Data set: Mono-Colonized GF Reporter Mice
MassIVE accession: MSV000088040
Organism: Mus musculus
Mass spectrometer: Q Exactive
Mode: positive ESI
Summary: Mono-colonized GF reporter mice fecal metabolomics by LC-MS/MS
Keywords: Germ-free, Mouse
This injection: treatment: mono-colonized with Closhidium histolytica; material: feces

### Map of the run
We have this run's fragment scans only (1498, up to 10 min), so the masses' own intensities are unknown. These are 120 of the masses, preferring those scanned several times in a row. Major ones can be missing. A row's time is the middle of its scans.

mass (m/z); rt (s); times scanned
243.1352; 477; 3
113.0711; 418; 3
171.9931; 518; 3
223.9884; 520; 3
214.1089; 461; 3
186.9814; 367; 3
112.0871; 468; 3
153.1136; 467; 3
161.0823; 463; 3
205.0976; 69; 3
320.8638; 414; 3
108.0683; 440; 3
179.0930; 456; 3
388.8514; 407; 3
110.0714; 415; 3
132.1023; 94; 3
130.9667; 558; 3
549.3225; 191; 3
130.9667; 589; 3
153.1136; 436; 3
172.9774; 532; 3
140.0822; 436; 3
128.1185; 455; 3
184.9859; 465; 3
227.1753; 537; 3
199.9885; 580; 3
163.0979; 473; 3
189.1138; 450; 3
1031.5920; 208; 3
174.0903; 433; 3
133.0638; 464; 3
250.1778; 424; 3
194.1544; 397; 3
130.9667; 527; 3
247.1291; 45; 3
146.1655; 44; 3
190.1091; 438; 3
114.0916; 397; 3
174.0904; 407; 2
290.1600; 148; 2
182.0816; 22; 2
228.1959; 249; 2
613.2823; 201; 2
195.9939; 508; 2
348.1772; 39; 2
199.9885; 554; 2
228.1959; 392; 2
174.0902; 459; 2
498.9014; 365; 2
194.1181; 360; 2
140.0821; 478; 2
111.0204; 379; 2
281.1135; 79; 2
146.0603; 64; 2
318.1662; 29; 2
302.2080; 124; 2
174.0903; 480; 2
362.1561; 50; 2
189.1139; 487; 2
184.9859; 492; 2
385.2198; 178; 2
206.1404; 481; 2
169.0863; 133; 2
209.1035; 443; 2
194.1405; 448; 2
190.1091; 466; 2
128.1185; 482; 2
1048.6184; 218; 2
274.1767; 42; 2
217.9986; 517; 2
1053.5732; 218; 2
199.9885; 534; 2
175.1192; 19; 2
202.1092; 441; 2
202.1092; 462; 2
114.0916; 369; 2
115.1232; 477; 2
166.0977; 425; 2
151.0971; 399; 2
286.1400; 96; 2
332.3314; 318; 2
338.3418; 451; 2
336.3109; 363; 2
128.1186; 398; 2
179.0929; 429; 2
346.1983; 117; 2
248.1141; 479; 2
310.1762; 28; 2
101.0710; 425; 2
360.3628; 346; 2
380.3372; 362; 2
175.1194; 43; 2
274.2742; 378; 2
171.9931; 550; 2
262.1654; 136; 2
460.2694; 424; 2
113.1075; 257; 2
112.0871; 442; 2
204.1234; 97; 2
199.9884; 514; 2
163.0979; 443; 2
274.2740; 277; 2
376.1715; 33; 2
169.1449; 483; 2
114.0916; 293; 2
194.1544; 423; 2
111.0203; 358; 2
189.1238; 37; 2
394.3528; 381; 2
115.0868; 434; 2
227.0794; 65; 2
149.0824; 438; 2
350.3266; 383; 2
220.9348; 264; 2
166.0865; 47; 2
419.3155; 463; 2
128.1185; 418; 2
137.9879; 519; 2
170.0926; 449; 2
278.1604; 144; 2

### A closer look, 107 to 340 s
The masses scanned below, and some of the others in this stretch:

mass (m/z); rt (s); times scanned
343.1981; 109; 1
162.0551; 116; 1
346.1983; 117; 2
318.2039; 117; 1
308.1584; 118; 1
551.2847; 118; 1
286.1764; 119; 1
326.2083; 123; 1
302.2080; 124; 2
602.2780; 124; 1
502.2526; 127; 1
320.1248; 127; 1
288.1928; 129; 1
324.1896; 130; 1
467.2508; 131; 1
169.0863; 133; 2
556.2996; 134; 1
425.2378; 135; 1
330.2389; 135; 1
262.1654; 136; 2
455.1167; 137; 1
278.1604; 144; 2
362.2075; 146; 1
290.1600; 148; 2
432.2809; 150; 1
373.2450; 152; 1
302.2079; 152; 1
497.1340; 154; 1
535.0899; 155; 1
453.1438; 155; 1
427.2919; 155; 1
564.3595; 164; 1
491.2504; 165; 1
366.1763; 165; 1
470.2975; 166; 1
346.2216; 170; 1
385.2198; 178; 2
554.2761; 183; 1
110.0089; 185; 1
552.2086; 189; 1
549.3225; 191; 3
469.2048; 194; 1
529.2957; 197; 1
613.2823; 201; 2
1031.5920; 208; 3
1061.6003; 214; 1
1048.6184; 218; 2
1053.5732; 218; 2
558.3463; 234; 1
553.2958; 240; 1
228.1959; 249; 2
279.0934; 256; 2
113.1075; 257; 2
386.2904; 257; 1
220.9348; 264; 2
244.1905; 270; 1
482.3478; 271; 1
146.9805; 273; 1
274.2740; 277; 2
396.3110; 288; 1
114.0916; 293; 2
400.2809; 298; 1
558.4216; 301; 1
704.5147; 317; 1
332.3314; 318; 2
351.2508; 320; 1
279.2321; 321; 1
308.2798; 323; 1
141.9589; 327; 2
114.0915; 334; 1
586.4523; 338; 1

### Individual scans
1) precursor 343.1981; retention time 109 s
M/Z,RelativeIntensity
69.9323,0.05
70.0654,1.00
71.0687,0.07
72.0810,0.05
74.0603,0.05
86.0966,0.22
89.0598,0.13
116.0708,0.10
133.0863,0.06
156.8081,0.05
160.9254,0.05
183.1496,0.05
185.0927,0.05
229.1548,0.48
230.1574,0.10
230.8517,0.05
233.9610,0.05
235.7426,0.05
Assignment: Fragment formulas: 229.1548 C11H21N2O3+, 70.0654 C4H8N+. Ion C15H27N4O5+, likely [M+H]+ of C15H26N4O5; structure open. Estimated probability 0.94.

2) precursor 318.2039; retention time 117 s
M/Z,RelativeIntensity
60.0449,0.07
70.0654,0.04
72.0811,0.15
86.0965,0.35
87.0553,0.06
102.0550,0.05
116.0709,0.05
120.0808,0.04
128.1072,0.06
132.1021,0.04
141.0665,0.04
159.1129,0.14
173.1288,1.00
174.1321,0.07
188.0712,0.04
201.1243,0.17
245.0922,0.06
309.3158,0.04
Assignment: Assigned ions: 201.1243 C9H17N2O3+, 173.1288 C8H17N2O2+, 86.0965 C5H12N+. Ion C14H28N3O5+, likely [M+H]+ of C14H27N3O5; structure open. Estimated probability 0.96.
Candidates for C14H27N3O5 [M+H]+, with the chance of each: Ser-Ile-Val, CCC(C)C(NC(=O)C(N)CO)C(=O)NC(C(=O)O)C(C)C, p=0.35; Ser-Leu-Val, CC(C)CC(NC(=O)C(N)CO)C(=O)NC(C(=O)O)C(C)C, p=0.11; something else, p=0.54

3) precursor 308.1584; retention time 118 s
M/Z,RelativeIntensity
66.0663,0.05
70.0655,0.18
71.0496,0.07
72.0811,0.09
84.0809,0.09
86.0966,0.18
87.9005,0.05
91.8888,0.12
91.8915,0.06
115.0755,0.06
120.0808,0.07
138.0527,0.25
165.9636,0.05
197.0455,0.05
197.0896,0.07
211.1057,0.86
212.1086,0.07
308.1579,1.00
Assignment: Ion C13H23N3NaO4+, likely [M+Na]+ of C13H23N3O4; structure open. Estimated probability 0.90.

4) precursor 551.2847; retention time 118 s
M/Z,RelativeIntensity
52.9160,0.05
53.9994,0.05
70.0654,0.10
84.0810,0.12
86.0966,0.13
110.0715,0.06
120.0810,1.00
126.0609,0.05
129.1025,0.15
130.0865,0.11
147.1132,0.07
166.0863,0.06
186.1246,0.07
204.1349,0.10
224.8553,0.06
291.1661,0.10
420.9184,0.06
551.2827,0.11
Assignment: Assigned ions: 129.1025 C6H13N2O+, 120.0810 C8H10N+, 86.0966 C5H12N+, 84.0810 C5H10N+. Ion C25H39N6O8+, likely [M+H]+ of C25H38N6O8; structure open. Estimated probability 0.96.
Candidates for C25H38N6O8 [M+H]+, with the chance of each: CC(=O)NC(C)C(=O)NC(Cc1ccccc1)C(=O)NC(CO)C(=O)NCC(=O)NC(CCCCN)C(=O)O (in silico), p=0.21; something else, p=0.79

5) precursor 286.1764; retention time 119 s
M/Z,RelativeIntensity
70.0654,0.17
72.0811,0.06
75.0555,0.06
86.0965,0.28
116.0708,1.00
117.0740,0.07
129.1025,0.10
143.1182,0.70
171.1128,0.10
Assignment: Appears at about the same time as scan 3, and together they fit one molecule, C13H23N3O4, as [M+Na]+ there and [M+H]+ here. Assigned ions: 171.1128 C8H15N2O2+, 143.1182 C7H15N2O+, 129.1025 C6H13N2O+, 116.0708 C5H10NO2+, 86.0965 C5H12N+, 70.0654 C4H8N+. Tentatively Ala-Val-Pro, CC(N)C(=O)NC(C(=O)N1CCCC1C(=O)O)C(C)C or a related isomer (C13H23N3O4, [M+H]+). Estimated probability 0.51.

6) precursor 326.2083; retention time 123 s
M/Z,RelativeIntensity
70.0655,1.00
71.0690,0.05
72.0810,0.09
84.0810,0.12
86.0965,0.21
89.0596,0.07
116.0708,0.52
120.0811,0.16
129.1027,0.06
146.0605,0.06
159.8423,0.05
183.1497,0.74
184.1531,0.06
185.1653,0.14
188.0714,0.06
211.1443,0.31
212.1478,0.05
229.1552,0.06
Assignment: Assigned product ions: 211.1443 C11H19N2O2+, 183.1497 C10H19N2O+, 116.0708 C5H10NO2+, 70.0655 C4H8N+. Ion C16H28N3O4+, likely [M+H]+ of C16H27N3O4; structure open. Estimated probability 0.93.
Candidates for C16H27N3O4 [M+H]+, with the chance of each: Pro-Ile-Pro, CCC(C)C(NC(=O)C1CCCN1)C(=O)N1CCCC1C(=O)O, p=0.39; Pro-Leu-Pro, CC(C)CC(NC(=O)C1CCCN1)C(=O)N1CCCC1C(=O)O, p=0.07; Ile-Pro-Pro, CCC(C)C(N)C(=O)N1CCCC1C(=O)N1CCCC1C(=O)O, p=0.04; something else, p=0.50

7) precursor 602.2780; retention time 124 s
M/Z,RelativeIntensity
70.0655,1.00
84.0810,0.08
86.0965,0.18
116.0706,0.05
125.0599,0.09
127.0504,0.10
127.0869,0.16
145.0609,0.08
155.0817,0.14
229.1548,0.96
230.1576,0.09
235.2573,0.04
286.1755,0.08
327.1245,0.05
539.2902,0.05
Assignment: Assigned product ions: 229.1548 C11H21N2O3+, 70.0655 C4H8N+. Ion C24H40N7O11+, likely [M+H]+ of C24H39N7O11; structure open. Estimated probability 0.96. Likely class: Polypeptides.

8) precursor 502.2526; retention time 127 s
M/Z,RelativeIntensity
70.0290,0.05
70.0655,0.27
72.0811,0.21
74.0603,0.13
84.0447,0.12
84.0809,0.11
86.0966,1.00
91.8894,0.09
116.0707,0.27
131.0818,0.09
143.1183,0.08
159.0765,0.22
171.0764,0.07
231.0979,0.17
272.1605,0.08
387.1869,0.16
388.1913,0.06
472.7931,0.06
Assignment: Fragments with one fitting formula: 159.0765 C6H11N2O3+, 116.0707 C5H10NO2+, 86.0966 C5H12N+, 72.0811 C4H10N+, 70.0655 C4H8N+.

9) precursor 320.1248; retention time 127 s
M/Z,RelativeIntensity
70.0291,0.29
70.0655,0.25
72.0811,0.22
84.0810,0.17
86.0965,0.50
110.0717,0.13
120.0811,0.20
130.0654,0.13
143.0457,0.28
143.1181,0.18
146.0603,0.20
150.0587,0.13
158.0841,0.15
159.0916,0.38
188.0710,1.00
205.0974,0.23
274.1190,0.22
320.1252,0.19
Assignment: Fragment formulas: 188.0710 C11H10NO2+, 86.0965 C5H12N+. Ion C15H18N3O5+, likely [M+H]+ of C15H17N3O5; structure open. Estimated probability 0.97.
Candidates for C15H17N3O5 [M+H]+, with the chance of each: aspartyltryptophan, NC(CC(=O)O)C(=O)NC(Cc1c[nH]c2ccccc12)C(=O)O, p=0.48; something else, p=0.52

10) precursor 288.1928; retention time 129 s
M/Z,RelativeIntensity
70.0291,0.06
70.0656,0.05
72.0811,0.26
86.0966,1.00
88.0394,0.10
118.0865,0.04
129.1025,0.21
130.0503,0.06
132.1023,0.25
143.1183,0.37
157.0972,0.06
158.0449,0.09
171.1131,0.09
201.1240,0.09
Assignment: Assigned ions: 143.1183 C7H15N2O+, 86.0966 C5H12N+, 72.0811 C4H10N+. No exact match. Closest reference: Gly-Ile, CCC(C)C(NC(=O)CN)C(=O)O ([M+H]+ 189.1234), shifted by +99.0684 (+C5H9NO). 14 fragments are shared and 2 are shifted. Formula C13H25N3O4, [M+H]+. The formula is firmer than the structure.

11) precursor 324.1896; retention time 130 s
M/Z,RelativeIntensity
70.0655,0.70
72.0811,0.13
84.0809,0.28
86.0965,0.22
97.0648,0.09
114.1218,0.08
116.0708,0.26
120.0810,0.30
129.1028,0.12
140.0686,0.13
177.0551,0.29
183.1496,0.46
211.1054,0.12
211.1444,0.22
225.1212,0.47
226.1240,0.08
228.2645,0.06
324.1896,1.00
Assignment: Ion C14H27N3NaO4+, likely [M+Na]+ of C14H27N3O4; structure open. This ion alone may not settle the call. Estimated probability 0.93.

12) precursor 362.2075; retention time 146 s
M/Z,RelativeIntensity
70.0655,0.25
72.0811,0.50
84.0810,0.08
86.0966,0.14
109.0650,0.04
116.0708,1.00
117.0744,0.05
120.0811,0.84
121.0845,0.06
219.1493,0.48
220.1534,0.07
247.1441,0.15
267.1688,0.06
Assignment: Fragments: 247.1441 C14H19N2O2+, 219.1493 C13H19N2O+, 120.0811 C8H10N+, 116.0708 C5H10NO2+, 72.0811 C4H10N+, 70.0655 C4H8N+. Tentatively Val-Phe-Pro, CC(C)C(N)C(=O)NC(Cc1ccccc1)C(=O)N1CCCC1C(=O)O or a related isomer (C19H27N3O4, [M+H]+). Estimated probability 0.51.
Candidates for C19H27N3O4 [M+H]+, with the chance of each: Val-Phe-Pro, CC(C)C(N)C(=O)NC(Cc1ccccc1)C(=O)N1CCCC1C(=O)O, p=0.43; something else, p=0.57

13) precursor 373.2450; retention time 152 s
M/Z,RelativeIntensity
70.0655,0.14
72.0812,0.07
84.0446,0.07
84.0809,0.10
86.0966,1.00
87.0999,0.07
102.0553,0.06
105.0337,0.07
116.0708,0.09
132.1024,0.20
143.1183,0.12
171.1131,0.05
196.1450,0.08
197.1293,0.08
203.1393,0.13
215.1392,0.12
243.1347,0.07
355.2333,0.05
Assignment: Fragments: 203.1393 C9H19N2O3+, 132.1024 C6H14NO2+, 86.0966 C5H12N+, 70.0655 C4H8N+. Ion C17H33N4O5+, likely [M+H]+ of C17H32N4O5; structure open. Estimated probability 0.92.

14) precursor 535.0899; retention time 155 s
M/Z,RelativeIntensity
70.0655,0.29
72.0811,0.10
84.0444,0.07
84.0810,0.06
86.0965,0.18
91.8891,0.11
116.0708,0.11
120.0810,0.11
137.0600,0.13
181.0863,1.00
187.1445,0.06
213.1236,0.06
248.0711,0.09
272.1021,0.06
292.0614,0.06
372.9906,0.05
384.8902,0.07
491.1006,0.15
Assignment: Losses from the precursor: CO2 to 491.1006. Fragments with one fitting formula: 120.0810 C8H10N+, 116.0708 C5H10NO2+, 86.0965 C5H12N+, 72.0811 C4H10N+, 70.0655 C4H8N+.

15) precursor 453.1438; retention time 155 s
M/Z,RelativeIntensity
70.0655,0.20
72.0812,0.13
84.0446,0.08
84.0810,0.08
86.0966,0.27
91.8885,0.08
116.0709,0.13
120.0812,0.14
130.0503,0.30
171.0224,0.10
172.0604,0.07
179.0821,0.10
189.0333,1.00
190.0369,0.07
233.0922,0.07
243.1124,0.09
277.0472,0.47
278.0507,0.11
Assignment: Fragments with one fitting formula: 130.0503 C5H8NO3+, 120.0812 C8H10N+, 116.0709 C5H10NO2+, 86.0966 C5H12N+, 70.0655 C4H8N+.

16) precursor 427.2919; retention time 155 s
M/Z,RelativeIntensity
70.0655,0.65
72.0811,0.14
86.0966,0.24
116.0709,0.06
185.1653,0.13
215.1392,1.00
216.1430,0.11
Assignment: Fragments: 215.1392 C10H19N2O3+, 185.1653 C10H21N2O+, 116.0709 C5H10NO2+, 86.0966 C5H12N+, 72.0811 C4H10N+, 70.0655 C4H8N+. Ion C21H39N4O5+, likely [M+H]+ of C21H38N4O5; structure open. Estimated probability 0.98. Likely class: Polypeptides.
Candidates for C21H38N4O5 [M+H]+, with the chance of each: CC(C)CC(NC(=O)C(N)C(C)C)C(=O)N1CCCC1C(=O)NC(C(=O)O)C(C)C, p=0.15; CCC(C)C(NC(=O)C(N)C(C)C)C(=O)N1CCCC1C(=O)NC(C(=O)O)C(C)C (in silico), p=0.07; something else, p=0.78

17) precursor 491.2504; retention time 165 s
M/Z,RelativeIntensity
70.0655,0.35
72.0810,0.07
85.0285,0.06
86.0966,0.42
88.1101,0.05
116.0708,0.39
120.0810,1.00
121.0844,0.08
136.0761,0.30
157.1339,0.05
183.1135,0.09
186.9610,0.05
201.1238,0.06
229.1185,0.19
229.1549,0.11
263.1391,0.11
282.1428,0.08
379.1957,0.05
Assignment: Assigned product ions: 120.0810 C8H10N+, 86.0966 C5H12N+. Ion C24H35N4O7+, likely [M+H]+ of C24H34N4O7; structure open. Estimated probability 0.97.

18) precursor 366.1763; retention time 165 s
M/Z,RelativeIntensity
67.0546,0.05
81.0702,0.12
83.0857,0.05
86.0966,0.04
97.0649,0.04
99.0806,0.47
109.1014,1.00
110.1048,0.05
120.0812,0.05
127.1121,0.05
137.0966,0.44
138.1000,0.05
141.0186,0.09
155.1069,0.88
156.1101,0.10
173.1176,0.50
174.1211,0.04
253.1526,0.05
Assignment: Fragments: 173.1176 C9H17O3+, 155.1069 C9H15O2+, 109.1014 C8H13+, 99.0806 C6H11O+. Ion C15H28NO9+, likely [M+NH4]+ of C15H24O9; structure open. Estimated probability 0.91.

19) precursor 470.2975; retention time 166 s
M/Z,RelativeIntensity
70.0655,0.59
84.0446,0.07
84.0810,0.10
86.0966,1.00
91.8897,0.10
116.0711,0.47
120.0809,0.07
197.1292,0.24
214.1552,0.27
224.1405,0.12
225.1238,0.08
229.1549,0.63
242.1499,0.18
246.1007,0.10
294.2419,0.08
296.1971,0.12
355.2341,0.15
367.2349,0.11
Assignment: Assigned product ions: 229.1549 C11H21N2O3+, 86.0966 C5H12N+, 70.0655 C4H8N+. Ion C22H40N5O6+, likely [M+H]+ of C22H39N5O6; structure open. Estimated probability 0.95.
Candidates for C22H39N5O6 [M+H]+, with the chance of each: Gln-Leu-Leu-Pro, CC(C)CC(NC(=O)C(N)CCC(N)=O)C(=O)NC(CC(C)C)C(=O)N1CCCC1C(=O)O, p=0.08; CCC(C)C(NC(=O)C(N)CCC(N)=O)C(=O)NC(CC(C)C)C(=O)N1CCCC1C(=O)O (in silico), p=0.05; something else, p=0.87

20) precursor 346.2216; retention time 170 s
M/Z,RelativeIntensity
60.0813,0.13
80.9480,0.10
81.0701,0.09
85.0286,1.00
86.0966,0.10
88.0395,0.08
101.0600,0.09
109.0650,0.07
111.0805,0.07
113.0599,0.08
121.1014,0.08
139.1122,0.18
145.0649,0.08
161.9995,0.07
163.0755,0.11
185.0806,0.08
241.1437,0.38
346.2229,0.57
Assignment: Assigned ions: 241.1437 C13H21O4+, 139.1122 C9H15O+, 85.0286 C4H5O2+. Lipid: CAR 10:1;O2 (C17H31NO6, [M+H]+).

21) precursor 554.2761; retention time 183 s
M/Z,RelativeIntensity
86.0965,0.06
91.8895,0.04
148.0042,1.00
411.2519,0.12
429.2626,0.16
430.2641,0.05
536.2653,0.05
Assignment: Fragments: 536.2653 C26H43NNaO7S+, 429.2626 C24H38NaO5+, 148.0042 C2H7NNaO3S+, 86.0965 C5H12N+. Ion C26H45NNaO8S+, likely [M+Na]+ of C26H45NO8S; structure open. Estimated probability 0.93.
Candidates for C26H45NO8S [M+Na]+, with the chance of each: CC(CCC(=O)NCCS(=O)(=O)O)C1CCC2(O)C3C(O)CC4CC(O)CC(O)C4(C)C3CCC12C, p=0.06; CC(CCC(=O)NCCS(=O)(=O)O)C1CCC2C3C(O)CC4C(O)C(O)CCC4(C)C3CC(O)C12C, p=0.05; CC(CCC(=O)NCCS(=O)(=O)O)C1CCC2C3C(O)C(O)C4CC(O)CCC4(C)C3CC(O)C12C (in silico), p=0.03; something else, p=0.86

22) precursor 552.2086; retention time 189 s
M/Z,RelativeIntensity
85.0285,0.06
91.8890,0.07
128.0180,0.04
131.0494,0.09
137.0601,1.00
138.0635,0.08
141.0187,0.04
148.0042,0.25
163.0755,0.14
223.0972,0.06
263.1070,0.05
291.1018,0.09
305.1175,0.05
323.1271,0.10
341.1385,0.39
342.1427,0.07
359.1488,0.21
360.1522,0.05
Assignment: Fragment formulas: 359.1488 C20H23O6+, 341.1385 C20H21O5+, 137.0601 C8H9O2+. Ion C26H34NO12+, likely [M+NH4]+ of C26H30O12; structure open. Estimated probability 0.97.

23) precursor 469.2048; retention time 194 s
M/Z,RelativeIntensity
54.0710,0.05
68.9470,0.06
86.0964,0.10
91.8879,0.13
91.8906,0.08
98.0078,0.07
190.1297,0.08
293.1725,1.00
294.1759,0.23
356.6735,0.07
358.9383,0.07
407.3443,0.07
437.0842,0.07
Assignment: Losses from the precursor: C6H8O6 to 293.1725. Best ion formula, uncertain: C21H34NaO10+. Estimated probability 0.75.

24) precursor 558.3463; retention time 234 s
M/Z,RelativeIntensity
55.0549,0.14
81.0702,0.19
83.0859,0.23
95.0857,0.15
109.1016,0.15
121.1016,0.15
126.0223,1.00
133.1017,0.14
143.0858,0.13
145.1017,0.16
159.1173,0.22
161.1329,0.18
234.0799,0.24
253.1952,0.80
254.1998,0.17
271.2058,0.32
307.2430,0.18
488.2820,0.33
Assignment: Assigned product ions: 488.2820 C28H42NO4S+, 271.2058 C19H27O+, 253.1952 C19H25+, 126.0223 C2H8NO3S+. Best ion formula, uncertain: C29H52NO7S+. Estimated probability 0.58. Likely class: Steroids and steroid derivatives.
Candidates for C29H51NO7S [M+H]+, with the chance of each: CC(CCCC(C)C1CCC2C3C(O)CC4CC(O)CCC4(C)C3CC(O)C12C)C(=O)NCCS(=O)(=O)O, p=0.07; CC(CCCC(C)C1CCC2C3C(O)CC4CC(O)CC(O)C4(C)C3CCC12C)C(=O)NCCS(=O)(=O)O, p=0.04; something else, p=0.89

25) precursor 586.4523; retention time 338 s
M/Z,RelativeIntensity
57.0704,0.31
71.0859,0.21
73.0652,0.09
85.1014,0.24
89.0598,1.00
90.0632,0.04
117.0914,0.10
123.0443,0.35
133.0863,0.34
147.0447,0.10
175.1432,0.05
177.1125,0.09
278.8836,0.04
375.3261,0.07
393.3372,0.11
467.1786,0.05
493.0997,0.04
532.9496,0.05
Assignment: Fragments: 133.0863 C6H13O3+, 123.0443 C7H7O2+, 89.0598 C4H9O2+. Ion C29H64NO10+, likely [M+NH4]+ of C29H60O10; structure open. Estimated probability 0.95. Likely class: Organooxygen compounds.
Candidates for C29H60O10 [M+NH4]+, with the chance of each: CCCCCCCCCCCOCCOCCOCCOCCOCCOCCOCCOCCOCCO, p=0.52; something else, p=0.48

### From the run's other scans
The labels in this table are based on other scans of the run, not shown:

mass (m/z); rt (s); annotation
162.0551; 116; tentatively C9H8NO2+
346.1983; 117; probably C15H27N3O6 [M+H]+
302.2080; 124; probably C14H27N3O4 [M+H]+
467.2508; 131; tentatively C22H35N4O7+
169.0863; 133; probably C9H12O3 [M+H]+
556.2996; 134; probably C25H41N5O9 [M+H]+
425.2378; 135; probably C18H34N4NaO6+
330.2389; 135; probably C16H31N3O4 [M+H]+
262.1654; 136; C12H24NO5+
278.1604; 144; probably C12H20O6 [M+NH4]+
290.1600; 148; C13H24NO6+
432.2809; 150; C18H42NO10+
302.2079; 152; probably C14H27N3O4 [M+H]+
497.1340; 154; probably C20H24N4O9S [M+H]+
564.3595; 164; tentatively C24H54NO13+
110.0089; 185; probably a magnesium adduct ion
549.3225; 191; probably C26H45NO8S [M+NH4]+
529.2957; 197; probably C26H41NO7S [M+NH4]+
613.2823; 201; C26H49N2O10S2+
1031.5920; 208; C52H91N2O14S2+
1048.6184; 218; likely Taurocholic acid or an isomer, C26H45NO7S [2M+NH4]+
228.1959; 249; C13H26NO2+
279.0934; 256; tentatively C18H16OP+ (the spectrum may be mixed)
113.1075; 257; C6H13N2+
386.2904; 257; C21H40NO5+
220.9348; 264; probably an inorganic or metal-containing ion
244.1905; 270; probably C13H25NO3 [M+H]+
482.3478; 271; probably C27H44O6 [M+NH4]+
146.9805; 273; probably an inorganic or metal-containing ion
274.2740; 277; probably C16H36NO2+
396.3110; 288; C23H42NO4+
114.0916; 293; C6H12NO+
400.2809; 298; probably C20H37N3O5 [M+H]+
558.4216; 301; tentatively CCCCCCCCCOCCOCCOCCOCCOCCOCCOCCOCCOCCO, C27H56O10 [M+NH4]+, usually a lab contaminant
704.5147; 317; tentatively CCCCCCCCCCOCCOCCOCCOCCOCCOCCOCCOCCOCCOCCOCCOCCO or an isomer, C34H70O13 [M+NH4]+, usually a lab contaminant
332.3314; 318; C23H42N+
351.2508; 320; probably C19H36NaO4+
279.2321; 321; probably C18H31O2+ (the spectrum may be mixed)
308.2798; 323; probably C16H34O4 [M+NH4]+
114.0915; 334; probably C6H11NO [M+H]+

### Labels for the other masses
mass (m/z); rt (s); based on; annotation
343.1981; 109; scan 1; probably C15H26N4O5 [M+H]+
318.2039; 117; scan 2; probably C14H27N3O5 [M+H]+
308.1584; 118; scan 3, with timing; probably [M+Na]+ of the molecule that gives 286.1764 (tentatively Ala-Val-Pro or an isomer)
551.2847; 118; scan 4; probably C25H38N6O8 [M+H]+
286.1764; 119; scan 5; tentatively Ala-Val-Pro or an isomer, C13H23N3O4 [M+H]+
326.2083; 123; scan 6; probably C16H27N3O4 [M+H]+
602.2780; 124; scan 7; probably C24H39N7O11 [M+H]+
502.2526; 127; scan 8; unknown
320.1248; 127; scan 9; probably C15H17N3O5 [M+H]+
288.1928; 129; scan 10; probably C13H25N3O4 [M+H]+
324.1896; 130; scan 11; probably C14H27N3O4 [M+Na]+
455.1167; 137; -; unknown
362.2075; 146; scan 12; tentatively Val-Phe-Pro or an isomer, C19H27N3O4 [M+H]+
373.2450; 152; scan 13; probably C17H32N4O5 [M+H]+
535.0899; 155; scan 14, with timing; probably [M+K]+ of the molecule that gives 497.1340 (C20H24N4O9S)
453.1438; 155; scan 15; unknown
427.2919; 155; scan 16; probably C21H38N4O5 [M+H]+
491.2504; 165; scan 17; probably C24H34N4O7 [M+H]+
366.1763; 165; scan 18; probably C15H24O9 [M+NH4]+
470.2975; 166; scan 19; probably C22H39N5O6 [M+H]+
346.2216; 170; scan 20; CAR 10:1;O2, C17H31NO6 [M+H]+
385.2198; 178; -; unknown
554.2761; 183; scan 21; probably C26H45NO8S [M+Na]+
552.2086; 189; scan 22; probably C26H30O12 [M+NH4]+
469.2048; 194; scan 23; tentatively C21H34NaO10+
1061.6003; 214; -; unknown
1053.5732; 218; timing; probably [2M+Na]+ of the molecule that gives 1048.6184 (likely Taurocholic acid or an isomer)
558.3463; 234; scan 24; tentatively C29H52NO7S+
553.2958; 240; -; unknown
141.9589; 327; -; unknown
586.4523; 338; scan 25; probably C29H60O10 [M+NH4]+, in a PEG-type series, so probably a contaminant

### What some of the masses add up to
- At 119 s, 2 masses probably come from one molecule, tentatively Ala-Val-Pro or an isomer (C13H23N3O4): 286.1764 [M+H]+ and 308.1584 [M+Na]+.
- At 154 s, 2 masses probably come from one molecule, C20H24N4O9S: 497.1340 [M+H]+ and 535.0899 [M+K]+.
- At 218 s, 2 masses probably come from one molecule, likely Taurocholic acid or an isomer (C26H45NO7S): 1048.6184 [2M+NH4]+ and 1053.5732 [2M+Na]+.